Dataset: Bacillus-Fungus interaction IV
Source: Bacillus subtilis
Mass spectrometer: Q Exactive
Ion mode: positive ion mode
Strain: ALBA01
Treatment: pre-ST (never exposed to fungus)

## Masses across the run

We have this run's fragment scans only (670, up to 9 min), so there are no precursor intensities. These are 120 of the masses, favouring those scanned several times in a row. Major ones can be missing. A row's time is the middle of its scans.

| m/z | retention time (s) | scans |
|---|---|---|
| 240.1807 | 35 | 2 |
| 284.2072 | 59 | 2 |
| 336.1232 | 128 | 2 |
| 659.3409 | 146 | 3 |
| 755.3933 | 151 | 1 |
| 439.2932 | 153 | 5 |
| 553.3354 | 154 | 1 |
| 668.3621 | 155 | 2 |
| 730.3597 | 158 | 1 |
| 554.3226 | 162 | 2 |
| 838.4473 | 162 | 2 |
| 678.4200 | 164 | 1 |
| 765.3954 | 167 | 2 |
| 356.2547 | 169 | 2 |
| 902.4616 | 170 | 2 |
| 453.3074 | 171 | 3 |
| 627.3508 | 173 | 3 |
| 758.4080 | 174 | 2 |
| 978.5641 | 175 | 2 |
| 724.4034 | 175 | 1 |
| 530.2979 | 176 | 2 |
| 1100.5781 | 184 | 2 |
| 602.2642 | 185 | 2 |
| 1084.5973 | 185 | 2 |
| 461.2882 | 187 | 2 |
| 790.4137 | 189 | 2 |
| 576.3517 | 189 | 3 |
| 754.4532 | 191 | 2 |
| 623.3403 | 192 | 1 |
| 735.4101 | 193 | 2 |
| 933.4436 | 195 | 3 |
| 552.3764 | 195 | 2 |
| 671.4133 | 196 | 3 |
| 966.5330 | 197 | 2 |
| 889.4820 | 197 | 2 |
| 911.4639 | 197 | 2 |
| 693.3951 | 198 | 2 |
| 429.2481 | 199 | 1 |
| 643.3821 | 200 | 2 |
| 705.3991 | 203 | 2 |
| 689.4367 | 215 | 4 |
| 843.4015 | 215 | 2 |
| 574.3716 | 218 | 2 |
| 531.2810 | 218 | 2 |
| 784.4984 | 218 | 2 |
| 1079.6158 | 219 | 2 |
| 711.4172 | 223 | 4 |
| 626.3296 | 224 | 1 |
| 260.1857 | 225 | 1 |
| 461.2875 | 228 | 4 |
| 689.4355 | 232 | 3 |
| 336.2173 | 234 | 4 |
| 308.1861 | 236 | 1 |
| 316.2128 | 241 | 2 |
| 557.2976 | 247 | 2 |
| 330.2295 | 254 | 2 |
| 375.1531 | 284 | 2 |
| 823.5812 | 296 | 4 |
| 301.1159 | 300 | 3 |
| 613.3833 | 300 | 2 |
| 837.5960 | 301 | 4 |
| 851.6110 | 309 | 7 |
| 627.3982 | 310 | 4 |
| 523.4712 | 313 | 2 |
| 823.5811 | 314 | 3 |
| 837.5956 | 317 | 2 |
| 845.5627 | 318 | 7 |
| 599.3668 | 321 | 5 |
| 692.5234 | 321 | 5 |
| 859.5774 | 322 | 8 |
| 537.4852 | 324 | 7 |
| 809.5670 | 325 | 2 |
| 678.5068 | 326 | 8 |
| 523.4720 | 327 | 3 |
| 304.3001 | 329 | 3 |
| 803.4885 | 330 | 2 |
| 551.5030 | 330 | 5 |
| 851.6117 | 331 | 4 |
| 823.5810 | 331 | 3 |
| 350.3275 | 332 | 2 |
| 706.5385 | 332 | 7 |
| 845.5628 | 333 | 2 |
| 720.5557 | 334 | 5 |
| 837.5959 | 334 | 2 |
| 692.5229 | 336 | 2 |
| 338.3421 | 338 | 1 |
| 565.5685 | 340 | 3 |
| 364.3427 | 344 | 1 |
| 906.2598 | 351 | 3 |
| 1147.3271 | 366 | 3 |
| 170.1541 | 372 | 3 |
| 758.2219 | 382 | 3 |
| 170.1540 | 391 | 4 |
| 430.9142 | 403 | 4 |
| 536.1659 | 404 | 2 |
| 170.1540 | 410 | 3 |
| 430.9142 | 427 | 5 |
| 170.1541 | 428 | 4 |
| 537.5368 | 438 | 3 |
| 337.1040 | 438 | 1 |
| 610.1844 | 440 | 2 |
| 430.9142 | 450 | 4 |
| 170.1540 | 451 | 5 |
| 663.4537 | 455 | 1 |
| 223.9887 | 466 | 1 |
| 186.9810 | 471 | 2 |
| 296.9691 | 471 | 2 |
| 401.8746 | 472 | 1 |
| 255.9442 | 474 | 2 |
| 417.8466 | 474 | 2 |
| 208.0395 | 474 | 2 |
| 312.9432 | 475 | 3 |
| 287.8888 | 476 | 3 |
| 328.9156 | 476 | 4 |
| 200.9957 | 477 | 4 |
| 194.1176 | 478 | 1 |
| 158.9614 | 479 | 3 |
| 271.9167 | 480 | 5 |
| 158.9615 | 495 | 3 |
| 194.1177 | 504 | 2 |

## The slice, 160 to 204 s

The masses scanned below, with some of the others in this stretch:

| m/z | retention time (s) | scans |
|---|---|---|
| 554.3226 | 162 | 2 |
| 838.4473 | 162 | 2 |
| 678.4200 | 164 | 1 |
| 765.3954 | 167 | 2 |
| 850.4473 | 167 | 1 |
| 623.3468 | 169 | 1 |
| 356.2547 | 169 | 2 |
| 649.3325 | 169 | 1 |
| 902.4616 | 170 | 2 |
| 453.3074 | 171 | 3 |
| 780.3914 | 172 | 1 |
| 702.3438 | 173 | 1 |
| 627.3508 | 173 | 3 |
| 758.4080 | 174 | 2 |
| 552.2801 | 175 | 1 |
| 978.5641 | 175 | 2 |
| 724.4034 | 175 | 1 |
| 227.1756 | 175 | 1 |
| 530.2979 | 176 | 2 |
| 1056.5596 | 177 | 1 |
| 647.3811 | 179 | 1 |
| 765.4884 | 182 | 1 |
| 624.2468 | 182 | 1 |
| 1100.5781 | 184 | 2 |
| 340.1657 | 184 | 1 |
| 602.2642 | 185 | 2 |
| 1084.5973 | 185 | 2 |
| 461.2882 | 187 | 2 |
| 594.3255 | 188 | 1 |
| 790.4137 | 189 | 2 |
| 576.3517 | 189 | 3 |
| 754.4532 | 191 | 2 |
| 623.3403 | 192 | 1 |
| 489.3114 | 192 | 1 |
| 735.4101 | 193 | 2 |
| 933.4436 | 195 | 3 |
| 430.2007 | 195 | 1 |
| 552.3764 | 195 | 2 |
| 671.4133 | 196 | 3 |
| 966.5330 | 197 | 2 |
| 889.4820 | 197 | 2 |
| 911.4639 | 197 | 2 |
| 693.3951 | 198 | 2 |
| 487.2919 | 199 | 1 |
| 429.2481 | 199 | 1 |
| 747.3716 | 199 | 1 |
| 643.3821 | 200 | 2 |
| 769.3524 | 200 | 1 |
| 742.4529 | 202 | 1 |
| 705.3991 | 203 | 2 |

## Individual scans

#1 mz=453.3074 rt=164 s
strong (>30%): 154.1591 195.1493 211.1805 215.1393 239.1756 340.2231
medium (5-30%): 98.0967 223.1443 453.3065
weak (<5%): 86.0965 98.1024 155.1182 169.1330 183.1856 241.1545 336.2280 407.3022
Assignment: C23H41N4O5+; most likely C23H40N4O5 as [M+H]+. No structure assigned.
Peak assignments: 98.0967: C6H12N+; 154.1591: C10H20N+; 155.1182: C8H15N2O+; 195.1493: C11H19N2O+; 211.1805: C12H23N2O+; 215.1393: C10H19N2O3+; 223.1443: C12H19N2O2+; 239.1756: C13H23N2O2+; 340.2231: C17H30N3O4+; 453.3065: precursor

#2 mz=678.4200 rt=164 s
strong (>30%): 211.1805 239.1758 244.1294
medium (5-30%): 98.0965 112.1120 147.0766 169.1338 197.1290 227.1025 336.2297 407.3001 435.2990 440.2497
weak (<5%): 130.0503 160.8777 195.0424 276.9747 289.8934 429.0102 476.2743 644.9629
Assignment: Tentative composition C33H56N7O8+.
Peak assignments: 98.0965: C6H12N+; 112.1120: C7H14N+; 147.0766: C5H11N2O3+; 169.1338: C9H17N2O+; 197.1290: C10H17N2O2+; 211.1805: C12H23N2O+; 227.1025: C10H15N2O4+; 239.1758: C13H23N2O2+; 244.1294: C10H18N3O4+; 336.2297: C20H32O4+•; 407.3001: C21H43O7+; 440.2497: C20H34N5O6+

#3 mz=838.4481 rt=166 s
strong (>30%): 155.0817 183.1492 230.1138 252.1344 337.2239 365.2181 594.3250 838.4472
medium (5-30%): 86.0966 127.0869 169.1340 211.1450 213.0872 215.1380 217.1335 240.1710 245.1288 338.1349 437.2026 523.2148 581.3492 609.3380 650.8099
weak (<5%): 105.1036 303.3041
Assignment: C41H60N9O10+; most likely C41H59N9O10 as [M+H]+. No structure assigned. Likely class: Peptidomimetics.
Peak assignments: 86.0966: C5H12N+; 127.0869: C6H11N2O+; 155.0817: C7H11N2O2+; 169.1340: C9H17N2O+; 183.1492: C10H19N2O+; 211.1450: C11H19N2O2+; 213.0872: C9H13N2O4+; 217.1335: C13H17N2O+; 230.1138: C9H16N3O4+; 240.1710: C12H22N3O2+; 245.1288: C14H17N2O2+; 252.1344: C12H18N3O3+; 303.3041: C22H39+; 337.2239: C17H29N4O3+; 338.1349: C15H20N3O6+; 523.2148: C22H31N6O9+; 594.3250: C27H44N7O8+; 838.4472: precursor
Possible structures for C41H59N9O10 [M+H]+ (probability): 45% CCC(C)C(NC(=O)C1CCCN1C(=O)CNC(=O)C1CCCN1C(=O)C(Cc1ccccc1)NC(=O)C1CCCN1)C(=O)N1CCCC1C(=O)NC(CC(N)=O)C(=O)O; 4% CC(C)CC(NC(=O)C1CCCN1C(=O)CNC(=O)C1CCCN1C(=O)C(Cc1ccccc1)NC(=O)C1CCCN1)C(=O)N1CCCC1C(=O)NC(CC(N)=O)C(=O)O (in silico); 51% not listed

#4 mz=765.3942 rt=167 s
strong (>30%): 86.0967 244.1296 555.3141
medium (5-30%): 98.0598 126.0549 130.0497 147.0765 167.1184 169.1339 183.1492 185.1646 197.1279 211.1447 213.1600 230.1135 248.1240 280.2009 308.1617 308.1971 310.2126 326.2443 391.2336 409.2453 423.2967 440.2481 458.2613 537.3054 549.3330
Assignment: Fragments with one fitting formula: 169.1339 C9H17N2O+, 167.1184 C9H15N2O+, 147.0765 C5H11N2O3+, 130.0497 C5H8NO3+, 126.0549 C6H8NO2+, 98.0598 C5H8NO+, 86.0967 C5H12N+.

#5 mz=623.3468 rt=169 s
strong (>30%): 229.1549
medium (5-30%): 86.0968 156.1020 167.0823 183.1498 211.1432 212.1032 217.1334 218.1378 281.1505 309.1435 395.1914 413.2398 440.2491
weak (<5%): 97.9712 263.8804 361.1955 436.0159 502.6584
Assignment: Fragments with one fitting formula: 156.1020 C8H14NO2+, 86.0968 C5H12N+.

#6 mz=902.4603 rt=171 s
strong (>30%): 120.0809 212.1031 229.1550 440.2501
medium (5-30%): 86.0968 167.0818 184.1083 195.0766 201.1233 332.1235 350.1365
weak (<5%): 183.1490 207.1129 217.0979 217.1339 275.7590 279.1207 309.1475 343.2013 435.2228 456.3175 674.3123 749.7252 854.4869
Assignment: C42H64N9O13+; most likely C42H63N9O13 as [M+H]+. No structure assigned. Likely class: Peptidomimetics.
Peak assignments: 86.0968: C5H12N+; 120.0809: C8H10N+; 167.0818: C8H11N2O2+; 183.1490: C10H19N2O+; 184.1083: C8H14N3O2+; 195.0766: C9H11N2O3+; 201.1233: C9H17N2O3+; 212.1031: C9H14N3O3+; 217.0979: C12H13N2O2+; 229.1550: C11H21N2O3+; 332.1235: C16H18N3O5+; 350.1365: C17H16N7O2+; 435.2228: C20H35O10+; 674.3123: C26H44N9O12+
Possible structures for C42H63N9O13 [M+H]+ (probability): 14% CCC(C)C(NC(=O)C1CCCN1C(=O)C(CC(N)=O)NC(=O)C1CCCN1C(=O)C(NC(=O)C(CC(=O)O)NC(=O)C(CO)NC(=O)C(N)Cc1ccccc1)C(C)CC)C(=O)O; 86% not listed

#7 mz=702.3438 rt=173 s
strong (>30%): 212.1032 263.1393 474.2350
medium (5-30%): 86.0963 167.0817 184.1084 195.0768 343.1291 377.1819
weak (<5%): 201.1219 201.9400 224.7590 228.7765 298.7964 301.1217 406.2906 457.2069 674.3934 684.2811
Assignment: Fragments with one fitting formula: 167.0817 C8H11N2O2+, 86.0963 C5H12N+.

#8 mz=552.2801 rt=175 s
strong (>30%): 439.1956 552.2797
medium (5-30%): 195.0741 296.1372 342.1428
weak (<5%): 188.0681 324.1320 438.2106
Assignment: [M+Na]+ of C27H39N5O6; a weak lead is CC(C)CC(NC(=O)C1CCCN1C(=O)C(Cc1ccccc1)NC(=O)C1CCCN1C(=O)CN)C(=O)O or something close to it.
Peak assignments: 195.0741: C7H12N2NaO3+; 296.1372: C15H19N3NaO2+; 324.1320: C16H19N3NaO3+; 342.1428: C16H21N3NaO4+; 438.2106: C21H29N5NaO4+; 439.1956: C21H28N4NaO5+; 552.2797: precursor

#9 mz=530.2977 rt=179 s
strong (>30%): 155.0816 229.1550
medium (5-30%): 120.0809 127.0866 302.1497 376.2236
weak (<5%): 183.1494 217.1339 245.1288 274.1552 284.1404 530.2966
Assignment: Comes out with scan 8, and the two masses fit one molecule, C27H39N5O6, as [M+Na]+ there and [M+H]+ here. That would make the ion C27H40N5O6+.
Peak assignments: 120.0809: C8H10N+; 127.0866: C6H11N2O+; 155.0816: C7H11N2O2+; 229.1550: C11H21N2O3+; 284.1404: C16H18N3O2+; 302.1497: C16H20N3O3+; 376.2236: C20H30N3O4+; 530.2966: precursor
Possible structures for C27H39N5O6 [M+H]+ (probability): 49% CCC(C)C(NC(=O)C1CCCN1C(=O)C(Cc1ccccc1)NC(=O)C1CCCN1C(=O)CN)C(=O)O; 21% CC(C)CC(NC(=O)C1CCCN1C(=O)C(Cc1ccccc1)NC(=O)C1CCCN1C(=O)CN)C(=O)O; 30% not listed

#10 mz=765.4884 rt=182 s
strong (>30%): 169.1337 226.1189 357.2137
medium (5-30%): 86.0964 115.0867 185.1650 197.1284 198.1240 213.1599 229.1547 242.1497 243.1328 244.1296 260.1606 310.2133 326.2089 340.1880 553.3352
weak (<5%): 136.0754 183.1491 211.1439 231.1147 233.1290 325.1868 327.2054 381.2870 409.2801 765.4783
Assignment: C37H65N8O9+; most likely C37H64N8O9 as [M+H]+. No structure assigned.
Peak assignments: 86.0964: C5H12N+; 115.0867: C5H11N2O+; 169.1337: C9H17N2O+; 185.1650: C10H21N2O+; 197.1284: C10H17N2O2+; 198.1240: C9H16N3O2+; 213.1599: C11H21N2O2+; 226.1189: C10H16N3O3+; 229.1547: C11H21N2O3+; 242.1497: C11H20N3O3+; 244.1296: C10H18N3O4+; 260.1606: C11H22N3O4+; 310.2133: C16H28N3O3+; 326.2089: C17H24N7+; 357.2137: C16H29N4O5+; 553.3352: C26H45N6O7+

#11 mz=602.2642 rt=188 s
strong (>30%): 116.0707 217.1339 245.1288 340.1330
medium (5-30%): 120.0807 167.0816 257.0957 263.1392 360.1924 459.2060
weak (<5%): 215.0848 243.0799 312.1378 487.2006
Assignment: C29H40N5O7S+; most likely C29H39N5O7S as [M+H]+. No structure assigned.
Peak assignments: 116.0707: C5H10NO2+; 120.0807: C8H10N+; 167.0816: C8H11N2O2+; 217.1339: C13H17N2O+; 245.1288: C14H17N2O2+; 263.1392: C14H19N2O3+; 340.1330: C15H22N3O4S+; 459.2060: C23H31N4O4S+; 487.2006: C24H31N4O5S+
Possible structures for C29H39N5O7S [M+H]+ (probability): 22% CSCCC(NC(=O)C1CCC(=O)N1)C(=O)N1CCCC1C(=O)NC(Cc1ccccc1)C(=O)N1CCCC1C(=O)O (in silico); 78% not listed

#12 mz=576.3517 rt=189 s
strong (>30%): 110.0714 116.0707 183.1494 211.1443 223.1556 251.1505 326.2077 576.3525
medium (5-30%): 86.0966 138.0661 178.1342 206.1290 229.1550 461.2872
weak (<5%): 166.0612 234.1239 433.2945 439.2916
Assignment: C28H46N7O6+; most likely C28H45N7O6 as [M+H]+. No structure assigned. Likely class: Polypeptides.
Peak assignments: 86.0966: C5H12N+; 110.0714: C5H8N3+; 116.0707: C5H10NO2+; 138.0661: C6H8N3O+; 166.0612: C7H8N3O2+; 178.1342: C10H16N3+; 183.1494: C10H19N2O+; 206.1290: C11H16N3O+; 211.1443: C11H19N2O2+; 223.1556: C11H19N4O+; 229.1550: C11H21N2O3+; 251.1505: C12H19N4O2+; 326.2077: C16H28N3O4+; 461.2872: C23H37N6O4+; 576.3525: precursor

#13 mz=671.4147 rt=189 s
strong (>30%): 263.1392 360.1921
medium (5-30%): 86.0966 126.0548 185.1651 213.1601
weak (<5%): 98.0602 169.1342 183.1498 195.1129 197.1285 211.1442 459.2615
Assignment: C35H55N6O7+; most likely C35H54N6O7 as [M+H]+. No structure assigned. Likely class: Polypeptides.
Peak assignments: 86.0966: C5H12N+; 98.0602: C5H8NO+; 126.0548: C6H8NO2+; 169.1342: C9H17N2O+; 185.1651: C10H21N2O+; 195.1129: C10H15N2O2+; 213.1601: C11H21N2O2+; 263.1392: C14H19N2O3+; 360.1921: C19H26N3O4+; 459.2615: C24H35N4O5+

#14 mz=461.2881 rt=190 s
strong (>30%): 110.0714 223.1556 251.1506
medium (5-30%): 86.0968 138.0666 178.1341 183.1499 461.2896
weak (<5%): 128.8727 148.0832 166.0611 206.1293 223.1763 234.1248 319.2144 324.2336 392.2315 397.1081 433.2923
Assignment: Fragments with one fitting formula: 138.0666 C6H8N3O+, 110.0714 C5H8N3+, 86.0968 C5H12N+.

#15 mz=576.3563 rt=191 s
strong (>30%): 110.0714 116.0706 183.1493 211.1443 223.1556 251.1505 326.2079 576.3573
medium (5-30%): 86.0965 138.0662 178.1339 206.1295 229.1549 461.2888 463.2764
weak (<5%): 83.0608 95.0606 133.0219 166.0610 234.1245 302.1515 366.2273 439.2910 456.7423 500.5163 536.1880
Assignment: Fragments with one fitting formula: 138.0662 C6H8N3O+, 116.0706 C5H10NO2+, 110.0714 C5H8N3+, 86.0965 C5H12N+.

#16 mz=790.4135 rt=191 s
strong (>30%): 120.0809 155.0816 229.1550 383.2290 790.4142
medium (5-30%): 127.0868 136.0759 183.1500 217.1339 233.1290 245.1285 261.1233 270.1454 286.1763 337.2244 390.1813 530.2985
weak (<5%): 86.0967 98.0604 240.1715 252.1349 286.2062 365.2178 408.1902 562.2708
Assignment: Likely CCC(C)C(NC(=O)C1CCCN1C(=O)CNC(=O)C1CCCN1C(=O)C(Cc1ccccc1)NC(=O)C1CCCN1C(=O)C(N)Cc1ccc(O)cc1)C(=O)O or a close isomer (C41H55N7O9, [M+H]+).
Peak assignments: 120.0809: C8H10N+; 127.0868: C6H11N2O+; 136.0759: C8H10NO+; 155.0816: C7H11N2O2+; 183.1500: C10H19N2O+; 217.1339: C13H17N2O+; 229.1550: C11H21N2O3+; 233.1290: C13H17N2O2+; 245.1285: C14H17N2O2+; 252.1349: C12H18N3O3+; 261.1233: C14H17N2O3+; 270.1454: C12H20N3O4+; 286.1763: C13H24N3O4+; 337.2244: C17H29N4O3+; 390.1813: C23H24N3O3+; 530.2985: C27H40N5O6+; 790.4142: precursor

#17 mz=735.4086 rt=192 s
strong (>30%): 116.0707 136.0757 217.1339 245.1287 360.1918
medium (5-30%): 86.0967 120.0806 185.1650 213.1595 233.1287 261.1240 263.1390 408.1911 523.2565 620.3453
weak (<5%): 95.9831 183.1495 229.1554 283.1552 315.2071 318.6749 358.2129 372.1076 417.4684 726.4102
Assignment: [M+H]+ of C39H54N6O8; a weak lead is CC(C)CC(N)C(=O)NC(C(=O)NC(Cc1ccc(O)cc1)C(=O)N1CCCC1C(=O)NC(Cc1ccccc1)C(=O)N1CCCC1C(=O)O)C(C)C or something close to it. Likely class: Polypeptides.
Peak assignments: 86.0967: C5H12N+; 116.0707: C5H10NO2+; 120.0806: C8H10N+; 136.0757: C8H10NO+; 185.1650: C10H21N2O+; 213.1595: C11H21N2O2+; 217.1339: C13H17N2O+; 233.1287: C13H17N2O2+; 245.1287: C14H17N2O2+; 261.1240: C14H17N2O3+; 263.1390: C14H19N2O3+; 360.1918: C19H26N3O4+; 523.2565: C28H35N4O6+; 620.3453: C34H46N5O6+

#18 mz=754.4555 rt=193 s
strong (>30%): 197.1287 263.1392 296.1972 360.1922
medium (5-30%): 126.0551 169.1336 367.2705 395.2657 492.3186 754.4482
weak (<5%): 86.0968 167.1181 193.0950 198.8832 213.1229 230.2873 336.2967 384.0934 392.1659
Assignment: Fragments with one fitting formula: 169.1336 C9H17N2O+, 126.0551 C6H8NO2+.

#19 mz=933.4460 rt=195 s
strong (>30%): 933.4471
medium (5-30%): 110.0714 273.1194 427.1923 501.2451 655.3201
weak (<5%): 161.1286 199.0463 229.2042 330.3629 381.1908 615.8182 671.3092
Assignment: Fragments with one fitting formula: 161.1286 C7H17N2O2+, 110.0714 C5H8N3+.

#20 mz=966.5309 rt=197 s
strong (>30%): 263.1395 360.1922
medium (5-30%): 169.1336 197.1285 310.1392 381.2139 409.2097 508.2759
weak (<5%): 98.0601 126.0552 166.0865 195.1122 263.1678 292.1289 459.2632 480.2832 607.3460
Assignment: C48H72N9O12+; most likely C48H71N9O12 as [M+H]+. No structure assigned.
Peak assignments: 126.0552: C6H8NO2+; 169.1336: C9H17N2O+; 197.1285: C10H17N2O2+; 263.1395: C14H19N2O3+; 310.1392: C14H20N3O5+; 360.1922: C19H26N3O4+

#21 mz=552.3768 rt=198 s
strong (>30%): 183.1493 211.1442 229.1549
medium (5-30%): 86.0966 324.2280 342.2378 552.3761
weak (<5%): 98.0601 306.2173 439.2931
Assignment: C28H50N5O6+; most likely C28H49N5O6 as [M+H]+. No structure assigned. Likely class: Carboxylic acids and derivatives.
Peak assignments: 86.0966: C5H12N+; 183.1493: C10H19N2O+; 211.1442: C11H19N2O2+; 229.1549: C11H21N2O3+; 324.2280: C17H30N3O3+; 552.3761: precursor
Possible structures for C28H49N5O6 [M+H]+ (probability): 33% CC(C)CC(N)C(=O)N1CCCC1C(=O)NC(CC(C)C)C(=O)N1CCCC1C(=O)NC(CC(C)C)C(=O)O; 10% CCC(C)C(N)C(=O)N1CCCC1C(=O)NC(C(=O)N1CCCC1C(=O)NC(C(=O)O)C(C)CC)C(C)CC (in silico); 57% not listed

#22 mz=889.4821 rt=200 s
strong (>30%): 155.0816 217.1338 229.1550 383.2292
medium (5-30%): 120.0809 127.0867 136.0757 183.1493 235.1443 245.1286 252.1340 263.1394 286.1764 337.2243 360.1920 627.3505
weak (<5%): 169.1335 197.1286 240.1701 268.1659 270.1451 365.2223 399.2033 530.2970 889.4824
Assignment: [M+H]+ of C46H64N8O10; a weak lead is CCC(C)C(NC(=O)C1CCCN1C(=O)CNC(=O)C1CCCN1C(=O)C(Cc1ccccc1)NC(=O)C1CCCN1C(=O)C(Cc1ccc(O)cc1)NC(=O)C(N)C(C)C)C(=O)O or something close to it. Likely class: Carboxylic acids and derivatives.
Peak assignments: 120.0809: C8H10N+; 127.0867: C6H11N2O+; 136.0757: C8H10NO+; 155.0816: C7H11N2O2+; 183.1493: C10H19N2O+; 217.1338: C13H17N2O+; 229.1550: C11H21N2O3+; 235.1443: C13H19N2O2+; 245.1286: C14H17N2O2+; 252.1340: C12H18N3O3+; 263.1394: C14H19N2O3+; 286.1764: C13H24N3O4+; 337.2243: C17H29N4O3+; 360.1920: C19H26N3O4+; 383.2292: C18H31N4O5+; 627.3505: C32H47N6O7+; 889.4824: precursor
Possible structures for C46H64N8O10 [M+H]+ (probability): 37% CCC(C)C(NC(=O)C1CCCN1C(=O)CNC(=O)C1CCCN1C(=O)C(Cc1ccccc1)NC(=O)C1CCCN1C(=O)C(Cc1ccc(O)cc1)NC(=O)C(N)C(C)C)C(=O)O; 3% CCC(C)C(NC(=O)C1CCCN1C(=O)CNC(=O)C1CCCN1C(=O)C(Cc1ccccc1)NC(=O)C1CCCN1C(=O)C(NC(=O)C(N)Cc1ccc(O)cc1)C(C)C)C(=O)O (in silico); 60% not listed

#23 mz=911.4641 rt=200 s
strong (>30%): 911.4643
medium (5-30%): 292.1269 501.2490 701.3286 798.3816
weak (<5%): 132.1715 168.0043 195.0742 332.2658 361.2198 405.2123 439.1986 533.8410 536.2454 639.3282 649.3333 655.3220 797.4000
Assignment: Elutes with scan 22, and the two masses fit one molecule, C46H64N8O10, as [M+H]+ there and [M+Na]+ here. [M+Na]+ of C46H64N8O10; a weak lead is CCC(C)C(NC(=O)C1CCCN1C(=O)CNC(=O)C1CCCN1C(=O)C(Cc1ccccc1)NC(=O)C1CCCN1C(=O)C(Cc1ccc(O)cc1)NC(=O)C(N)C(C)C)C(=O)O or something close to it. Likely class: Carboxylic acids and derivatives.
Peak assignments: 292.1269: C12H19N3NaO4+; 911.4643: precursor

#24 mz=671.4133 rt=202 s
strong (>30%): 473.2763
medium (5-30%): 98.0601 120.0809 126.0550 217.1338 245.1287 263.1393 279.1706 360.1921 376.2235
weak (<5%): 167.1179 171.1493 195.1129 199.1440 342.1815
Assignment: C35H55N6O7+; most likely C35H54N6O7 as [M+H]+. No structure assigned. Likely class: Polypeptides.
Peak assignments: 98.0601: C5H8NO+; 120.0809: C8H10N+; 126.0550: C6H8NO2+; 171.1493: C9H19N2O+; 195.1129: C10H15N2O2+; 217.1338: C13H17N2O+; 245.1287: C14H17N2O2+; 263.1393: C14H19N2O3+; 279.1706: C15H23N2O3+; 342.1815: C19H24N3O3+; 360.1921: C19H26N3O4+; 376.2235: C20H30N3O4+; 473.2763: C25H37N4O5+
Possible structures for C35H54N6O7 [M+H]+ (probability): 47% CC(C)CC(NC(=O)C(Cc1ccccc1)NC(=O)C1CCCN1C(=O)C1CCCN1C(=O)C(NC(=O)C(N)C(C)C)C(C)C)C(=O)O; 3% CCC(C)C(NC(=O)C(Cc1ccccc1)NC(=O)C1CCCN1C(=O)C1CCCN1C(=O)C(NC(=O)C(N)C(C)C)C(C)C)C(=O)O (in silico); 50% not listed

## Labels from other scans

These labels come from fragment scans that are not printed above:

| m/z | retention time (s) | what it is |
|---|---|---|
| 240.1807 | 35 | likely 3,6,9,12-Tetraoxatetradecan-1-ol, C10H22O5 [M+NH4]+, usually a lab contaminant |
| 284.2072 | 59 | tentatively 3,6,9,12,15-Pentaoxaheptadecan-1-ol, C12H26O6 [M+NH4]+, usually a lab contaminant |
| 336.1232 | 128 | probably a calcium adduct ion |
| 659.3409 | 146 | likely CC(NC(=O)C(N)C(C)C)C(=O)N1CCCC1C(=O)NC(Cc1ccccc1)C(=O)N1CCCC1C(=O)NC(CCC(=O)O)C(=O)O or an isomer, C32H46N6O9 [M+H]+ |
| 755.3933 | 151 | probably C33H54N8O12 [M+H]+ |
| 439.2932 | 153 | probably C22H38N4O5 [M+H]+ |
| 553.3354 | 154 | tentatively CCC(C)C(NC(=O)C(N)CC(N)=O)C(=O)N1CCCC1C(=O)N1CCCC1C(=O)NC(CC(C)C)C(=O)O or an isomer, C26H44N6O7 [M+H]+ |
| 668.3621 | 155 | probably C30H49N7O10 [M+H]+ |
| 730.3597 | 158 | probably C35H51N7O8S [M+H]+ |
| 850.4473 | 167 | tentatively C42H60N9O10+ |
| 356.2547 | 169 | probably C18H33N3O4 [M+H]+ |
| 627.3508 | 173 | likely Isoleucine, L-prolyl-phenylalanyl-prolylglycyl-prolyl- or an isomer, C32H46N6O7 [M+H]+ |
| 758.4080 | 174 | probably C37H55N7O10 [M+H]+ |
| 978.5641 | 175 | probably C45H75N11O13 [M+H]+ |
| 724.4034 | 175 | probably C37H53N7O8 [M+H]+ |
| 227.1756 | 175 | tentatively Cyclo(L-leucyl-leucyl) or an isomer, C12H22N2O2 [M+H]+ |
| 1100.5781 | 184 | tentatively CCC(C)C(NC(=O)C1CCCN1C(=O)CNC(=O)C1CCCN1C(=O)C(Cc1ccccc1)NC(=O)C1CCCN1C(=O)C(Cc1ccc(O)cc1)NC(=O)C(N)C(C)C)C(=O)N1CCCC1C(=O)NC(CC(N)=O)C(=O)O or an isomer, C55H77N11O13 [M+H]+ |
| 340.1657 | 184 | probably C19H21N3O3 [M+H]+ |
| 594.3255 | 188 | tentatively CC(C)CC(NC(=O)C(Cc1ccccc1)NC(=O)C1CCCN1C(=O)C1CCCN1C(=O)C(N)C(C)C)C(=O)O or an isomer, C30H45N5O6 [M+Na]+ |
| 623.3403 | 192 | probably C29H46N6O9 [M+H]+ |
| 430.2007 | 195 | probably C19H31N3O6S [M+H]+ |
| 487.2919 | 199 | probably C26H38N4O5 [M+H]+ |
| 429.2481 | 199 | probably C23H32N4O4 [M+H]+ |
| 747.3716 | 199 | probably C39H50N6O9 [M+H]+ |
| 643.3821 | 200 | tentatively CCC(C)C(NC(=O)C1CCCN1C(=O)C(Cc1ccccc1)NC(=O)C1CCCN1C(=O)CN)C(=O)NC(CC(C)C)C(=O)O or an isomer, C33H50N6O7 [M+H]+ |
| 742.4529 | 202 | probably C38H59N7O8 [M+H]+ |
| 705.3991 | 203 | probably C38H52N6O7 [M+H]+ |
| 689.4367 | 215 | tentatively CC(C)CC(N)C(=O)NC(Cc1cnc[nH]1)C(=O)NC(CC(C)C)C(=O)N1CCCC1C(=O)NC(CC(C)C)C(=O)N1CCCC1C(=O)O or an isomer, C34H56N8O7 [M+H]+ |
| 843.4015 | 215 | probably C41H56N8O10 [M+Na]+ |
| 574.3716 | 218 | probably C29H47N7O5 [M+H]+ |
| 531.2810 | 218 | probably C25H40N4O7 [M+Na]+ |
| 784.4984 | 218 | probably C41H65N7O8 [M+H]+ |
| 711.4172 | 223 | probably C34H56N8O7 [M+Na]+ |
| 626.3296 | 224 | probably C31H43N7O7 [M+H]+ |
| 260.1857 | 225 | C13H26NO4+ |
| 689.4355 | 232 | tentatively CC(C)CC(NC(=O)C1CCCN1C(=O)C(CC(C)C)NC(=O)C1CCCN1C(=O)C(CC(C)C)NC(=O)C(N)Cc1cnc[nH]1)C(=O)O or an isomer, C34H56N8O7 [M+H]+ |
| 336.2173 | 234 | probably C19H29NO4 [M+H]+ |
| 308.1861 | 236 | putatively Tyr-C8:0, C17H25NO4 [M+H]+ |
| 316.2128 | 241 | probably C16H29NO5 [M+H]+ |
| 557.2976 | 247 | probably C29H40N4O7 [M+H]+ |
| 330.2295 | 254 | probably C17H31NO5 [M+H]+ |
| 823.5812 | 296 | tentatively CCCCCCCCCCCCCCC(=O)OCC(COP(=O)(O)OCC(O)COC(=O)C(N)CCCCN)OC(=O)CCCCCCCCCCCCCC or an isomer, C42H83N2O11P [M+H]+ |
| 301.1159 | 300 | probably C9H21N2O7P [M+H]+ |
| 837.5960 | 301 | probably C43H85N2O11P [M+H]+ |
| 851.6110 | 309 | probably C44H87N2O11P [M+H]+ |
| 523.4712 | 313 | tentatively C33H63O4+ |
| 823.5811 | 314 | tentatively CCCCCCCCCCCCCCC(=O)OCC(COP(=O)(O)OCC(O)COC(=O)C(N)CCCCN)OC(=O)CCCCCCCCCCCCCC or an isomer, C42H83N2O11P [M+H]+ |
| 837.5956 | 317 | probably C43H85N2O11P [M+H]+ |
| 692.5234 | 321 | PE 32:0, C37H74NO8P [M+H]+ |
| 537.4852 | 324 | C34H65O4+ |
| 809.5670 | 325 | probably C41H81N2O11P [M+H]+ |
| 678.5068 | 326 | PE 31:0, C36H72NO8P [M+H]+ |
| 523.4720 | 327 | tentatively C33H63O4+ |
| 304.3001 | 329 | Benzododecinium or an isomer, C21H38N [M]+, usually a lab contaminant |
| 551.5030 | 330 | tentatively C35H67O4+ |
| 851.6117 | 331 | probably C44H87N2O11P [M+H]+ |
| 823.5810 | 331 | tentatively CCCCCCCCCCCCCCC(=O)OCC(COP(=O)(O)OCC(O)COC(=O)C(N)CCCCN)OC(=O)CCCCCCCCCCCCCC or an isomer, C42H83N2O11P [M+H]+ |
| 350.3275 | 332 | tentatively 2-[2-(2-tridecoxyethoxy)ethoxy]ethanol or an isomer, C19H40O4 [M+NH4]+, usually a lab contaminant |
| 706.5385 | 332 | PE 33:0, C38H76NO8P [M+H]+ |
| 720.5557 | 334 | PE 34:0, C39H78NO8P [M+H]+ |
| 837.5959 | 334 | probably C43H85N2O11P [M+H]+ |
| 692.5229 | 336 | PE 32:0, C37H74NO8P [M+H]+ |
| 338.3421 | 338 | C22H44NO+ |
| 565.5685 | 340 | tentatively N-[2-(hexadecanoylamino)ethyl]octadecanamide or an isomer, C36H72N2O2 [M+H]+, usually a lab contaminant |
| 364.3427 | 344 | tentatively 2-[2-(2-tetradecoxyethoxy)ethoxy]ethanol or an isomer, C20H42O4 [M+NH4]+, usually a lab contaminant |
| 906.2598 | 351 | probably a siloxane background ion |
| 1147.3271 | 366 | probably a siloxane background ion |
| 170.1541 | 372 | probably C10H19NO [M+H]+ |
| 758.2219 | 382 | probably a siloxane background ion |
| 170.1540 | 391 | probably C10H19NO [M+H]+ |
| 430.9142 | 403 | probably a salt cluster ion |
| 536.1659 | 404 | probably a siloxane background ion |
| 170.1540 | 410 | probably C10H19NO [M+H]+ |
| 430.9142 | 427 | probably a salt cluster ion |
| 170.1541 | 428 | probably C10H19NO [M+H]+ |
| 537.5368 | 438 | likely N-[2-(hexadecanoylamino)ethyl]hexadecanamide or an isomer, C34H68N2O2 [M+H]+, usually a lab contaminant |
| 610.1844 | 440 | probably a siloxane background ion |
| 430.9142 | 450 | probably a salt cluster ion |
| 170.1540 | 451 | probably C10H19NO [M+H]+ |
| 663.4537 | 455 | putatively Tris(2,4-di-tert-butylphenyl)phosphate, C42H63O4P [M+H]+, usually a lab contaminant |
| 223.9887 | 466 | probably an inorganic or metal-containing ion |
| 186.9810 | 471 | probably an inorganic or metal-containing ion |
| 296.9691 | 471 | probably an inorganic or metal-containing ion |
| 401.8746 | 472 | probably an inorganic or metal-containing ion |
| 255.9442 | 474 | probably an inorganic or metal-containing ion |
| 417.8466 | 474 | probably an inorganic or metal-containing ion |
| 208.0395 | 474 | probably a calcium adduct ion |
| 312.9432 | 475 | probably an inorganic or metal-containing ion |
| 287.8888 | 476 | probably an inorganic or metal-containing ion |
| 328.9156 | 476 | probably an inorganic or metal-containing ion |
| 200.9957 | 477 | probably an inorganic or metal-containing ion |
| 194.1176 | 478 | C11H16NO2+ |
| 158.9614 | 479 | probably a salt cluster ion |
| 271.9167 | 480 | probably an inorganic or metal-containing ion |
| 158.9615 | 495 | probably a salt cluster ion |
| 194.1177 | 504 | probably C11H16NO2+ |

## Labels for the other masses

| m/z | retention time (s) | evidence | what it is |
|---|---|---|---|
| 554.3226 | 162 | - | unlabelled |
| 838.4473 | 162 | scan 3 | probably C41H59N9O10 [M+H]+ |
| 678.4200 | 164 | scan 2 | tentatively C33H56N7O8+ |
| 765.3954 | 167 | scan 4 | unlabelled |
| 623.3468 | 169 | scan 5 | unlabelled |
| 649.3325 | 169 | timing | probably [M+Na]+ of the molecule that gives 627.3508 (C32H46N6O7) |
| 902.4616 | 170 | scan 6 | probably C42H63N9O13 [M+H]+ |
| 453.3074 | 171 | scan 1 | probably C23H40N4O5 [M+H]+ |
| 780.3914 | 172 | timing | probably [M+Na]+ of the molecule that gives 758.4080 (C37H55N7O10) |
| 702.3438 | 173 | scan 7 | unlabelled |
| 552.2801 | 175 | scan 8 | tentatively CC(C)CC(NC(=O)C1CCCN1C(=O)C(Cc1ccccc1)NC(=O)C1CCCN1C(=O)CN)C(=O)O or an isomer, C27H39N5O6 [M+Na]+ |
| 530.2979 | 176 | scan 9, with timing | probably [M+H]+ of the molecule that gives 552.2801 (C27H39N5O6) |
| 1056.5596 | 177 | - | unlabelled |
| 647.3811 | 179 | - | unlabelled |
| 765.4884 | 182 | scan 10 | probably C37H64N8O9 [M+H]+ |
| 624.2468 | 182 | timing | probably [M+Na]+ of the molecule that gives 602.2642 (C29H39N5O7S) |
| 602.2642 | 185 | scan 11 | probably C29H39N5O7S [M+H]+ |
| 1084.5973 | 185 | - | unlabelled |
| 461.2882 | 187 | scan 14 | unlabelled |
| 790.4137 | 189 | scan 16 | likely CCC(C)C(NC(=O)C1CCCN1C(=O)CNC(=O)C1CCCN1C(=O)C(Cc1ccccc1)NC(=O)C1CCCN1C(=O)C(N)Cc1ccc(O)cc1)C(=O)O or an isomer, C41H55N7O9 [M+H]+ |
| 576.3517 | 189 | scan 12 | probably C28H45N7O6 [M+H]+ |
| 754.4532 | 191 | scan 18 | unlabelled |
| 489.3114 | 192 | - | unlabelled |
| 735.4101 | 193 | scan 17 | tentatively CC(C)CC(N)C(=O)NC(C(=O)NC(Cc1ccc(O)cc1)C(=O)N1CCCC1C(=O)NC(Cc1ccccc1)C(=O)N1CCCC1C(=O)O)C(C)C or an isomer, C39H54N6O8 [M+H]+ |
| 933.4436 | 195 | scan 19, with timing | probably [M+2Na-H]+ of the molecule that gives 889.4820 (C46H64N8O10) |
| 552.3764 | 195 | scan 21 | probably C28H49N5O6 [M+H]+ |
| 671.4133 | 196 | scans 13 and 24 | probably C35H54N6O7 [M+H]+ |
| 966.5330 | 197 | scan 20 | probably C48H71N9O12 [M+H]+ |
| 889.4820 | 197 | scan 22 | tentatively CCC(C)C(NC(=O)C1CCCN1C(=O)CNC(=O)C1CCCN1C(=O)C(Cc1ccccc1)NC(=O)C1CCCN1C(=O)C(Cc1ccc(O)cc1)NC(=O)C(N)C(C)C)C(=O)O or an isomer, C46H64N8O10 [M+H]+ |
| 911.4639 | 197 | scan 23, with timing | probably [M+Na]+ of the molecule that gives 889.4820 (C46H64N8O10) |
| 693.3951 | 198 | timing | probably [M+Na]+ of the molecule that gives 671.4133 (C35H54N6O7) |
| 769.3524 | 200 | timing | probably [M+Na]+ of the molecule that gives 747.3716 (C39H50N6O9) |
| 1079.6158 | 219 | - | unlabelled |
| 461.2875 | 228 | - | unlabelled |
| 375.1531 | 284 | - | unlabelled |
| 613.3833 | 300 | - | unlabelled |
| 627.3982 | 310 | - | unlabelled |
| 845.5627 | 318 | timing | probably [M+Na]+ of the molecule that gives 823.5811 (C42H83N2O11P) |
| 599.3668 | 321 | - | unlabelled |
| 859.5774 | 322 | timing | probably [M+Na]+ of the molecule that gives 837.5956 (C43H85N2O11P) |
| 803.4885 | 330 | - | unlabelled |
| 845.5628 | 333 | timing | probably [M+Na]+ of the molecule that gives 823.5810 (C42H83N2O11P) |
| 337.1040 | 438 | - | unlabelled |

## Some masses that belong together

- At 173 s, 2 masses probably come from one molecule, likely Isoleucine, L-prolyl-phenylalanyl-prolylglycyl-prolyl- or an isomer (C32H46N6O7): 627.3508 [M+H]+ and 649.3325 [M+Na]+.
- At 174 s, 2 masses probably come from one molecule, C37H55N7O10: 758.4080 [M+H]+ and 780.3914 [M+Na]+.
- At 175 s, 2 masses probably come from one molecule, tentatively CC(C)CC(NC(=O)C1CCCN1C(=O)C(Cc1ccccc1)NC(=O)C1CCCN1C(=O)CN)C(=O)O or an isomer (C27H39N5O6): 552.2801 [M+Na]+ and 530.2979 [M+H]+.
- At 185 s, 2 masses probably come from one molecule, C29H39N5O7S: 602.2642 [M+H]+ and 624.2468 [M+Na]+.
- At 196 s, 2 masses probably come from one molecule, C35H54N6O7: 671.4133 [M+H]+ and 693.3951 [M+Na]+.
- At 197 s, 3 masses probably come from one molecule, tentatively CCC(C)C(NC(=O)C1CCCN1C(=O)CNC(=O)C1CCCN1C(=O)C(Cc1ccccc1)NC(=O)C1CCCN1C(=O)C(Cc1ccc(O)cc1)NC(=O)C(N)C(C)C)C(=O)O or an isomer (C46H64N8O10): 889.4820 [M+H]+, 911.4639 [M+Na]+ and 933.4436 [M+2Na-H]+.
- At 199 s, 2 masses probably come from one molecule, C39H50N6O9: 747.3716 [M+H]+ and 769.3524 [M+Na]+.
- At 314 s, 2 masses probably come from one molecule, tentatively CCCCCCCCCCCCCCC(=O)OCC(COP(=O)(O)OCC(O)COC(=O)C(N)CCCCN)OC(=O)CCCCCCCCCCCCCC or an isomer (C42H83N2O11P): 823.5811 [M+H]+ and 845.5627 [M+Na]+.
- At 317 s, 2 masses probably come from one molecule, C43H85N2O11P: 837.5956 [M+H]+ and 859.5774 [M+Na]+.
- At 331 s, 2 masses probably come from one molecule, tentatively CCCCCCCCCCCCCCC(=O)OCC(COP(=O)(O)OCC(O)COC(=O)C(N)CCCCN)OC(=O)CCCCCCCCCCCCCC or an isomer (C42H83N2O11P): 823.5810 [M+H]+ and 845.5628 [M+Na]+.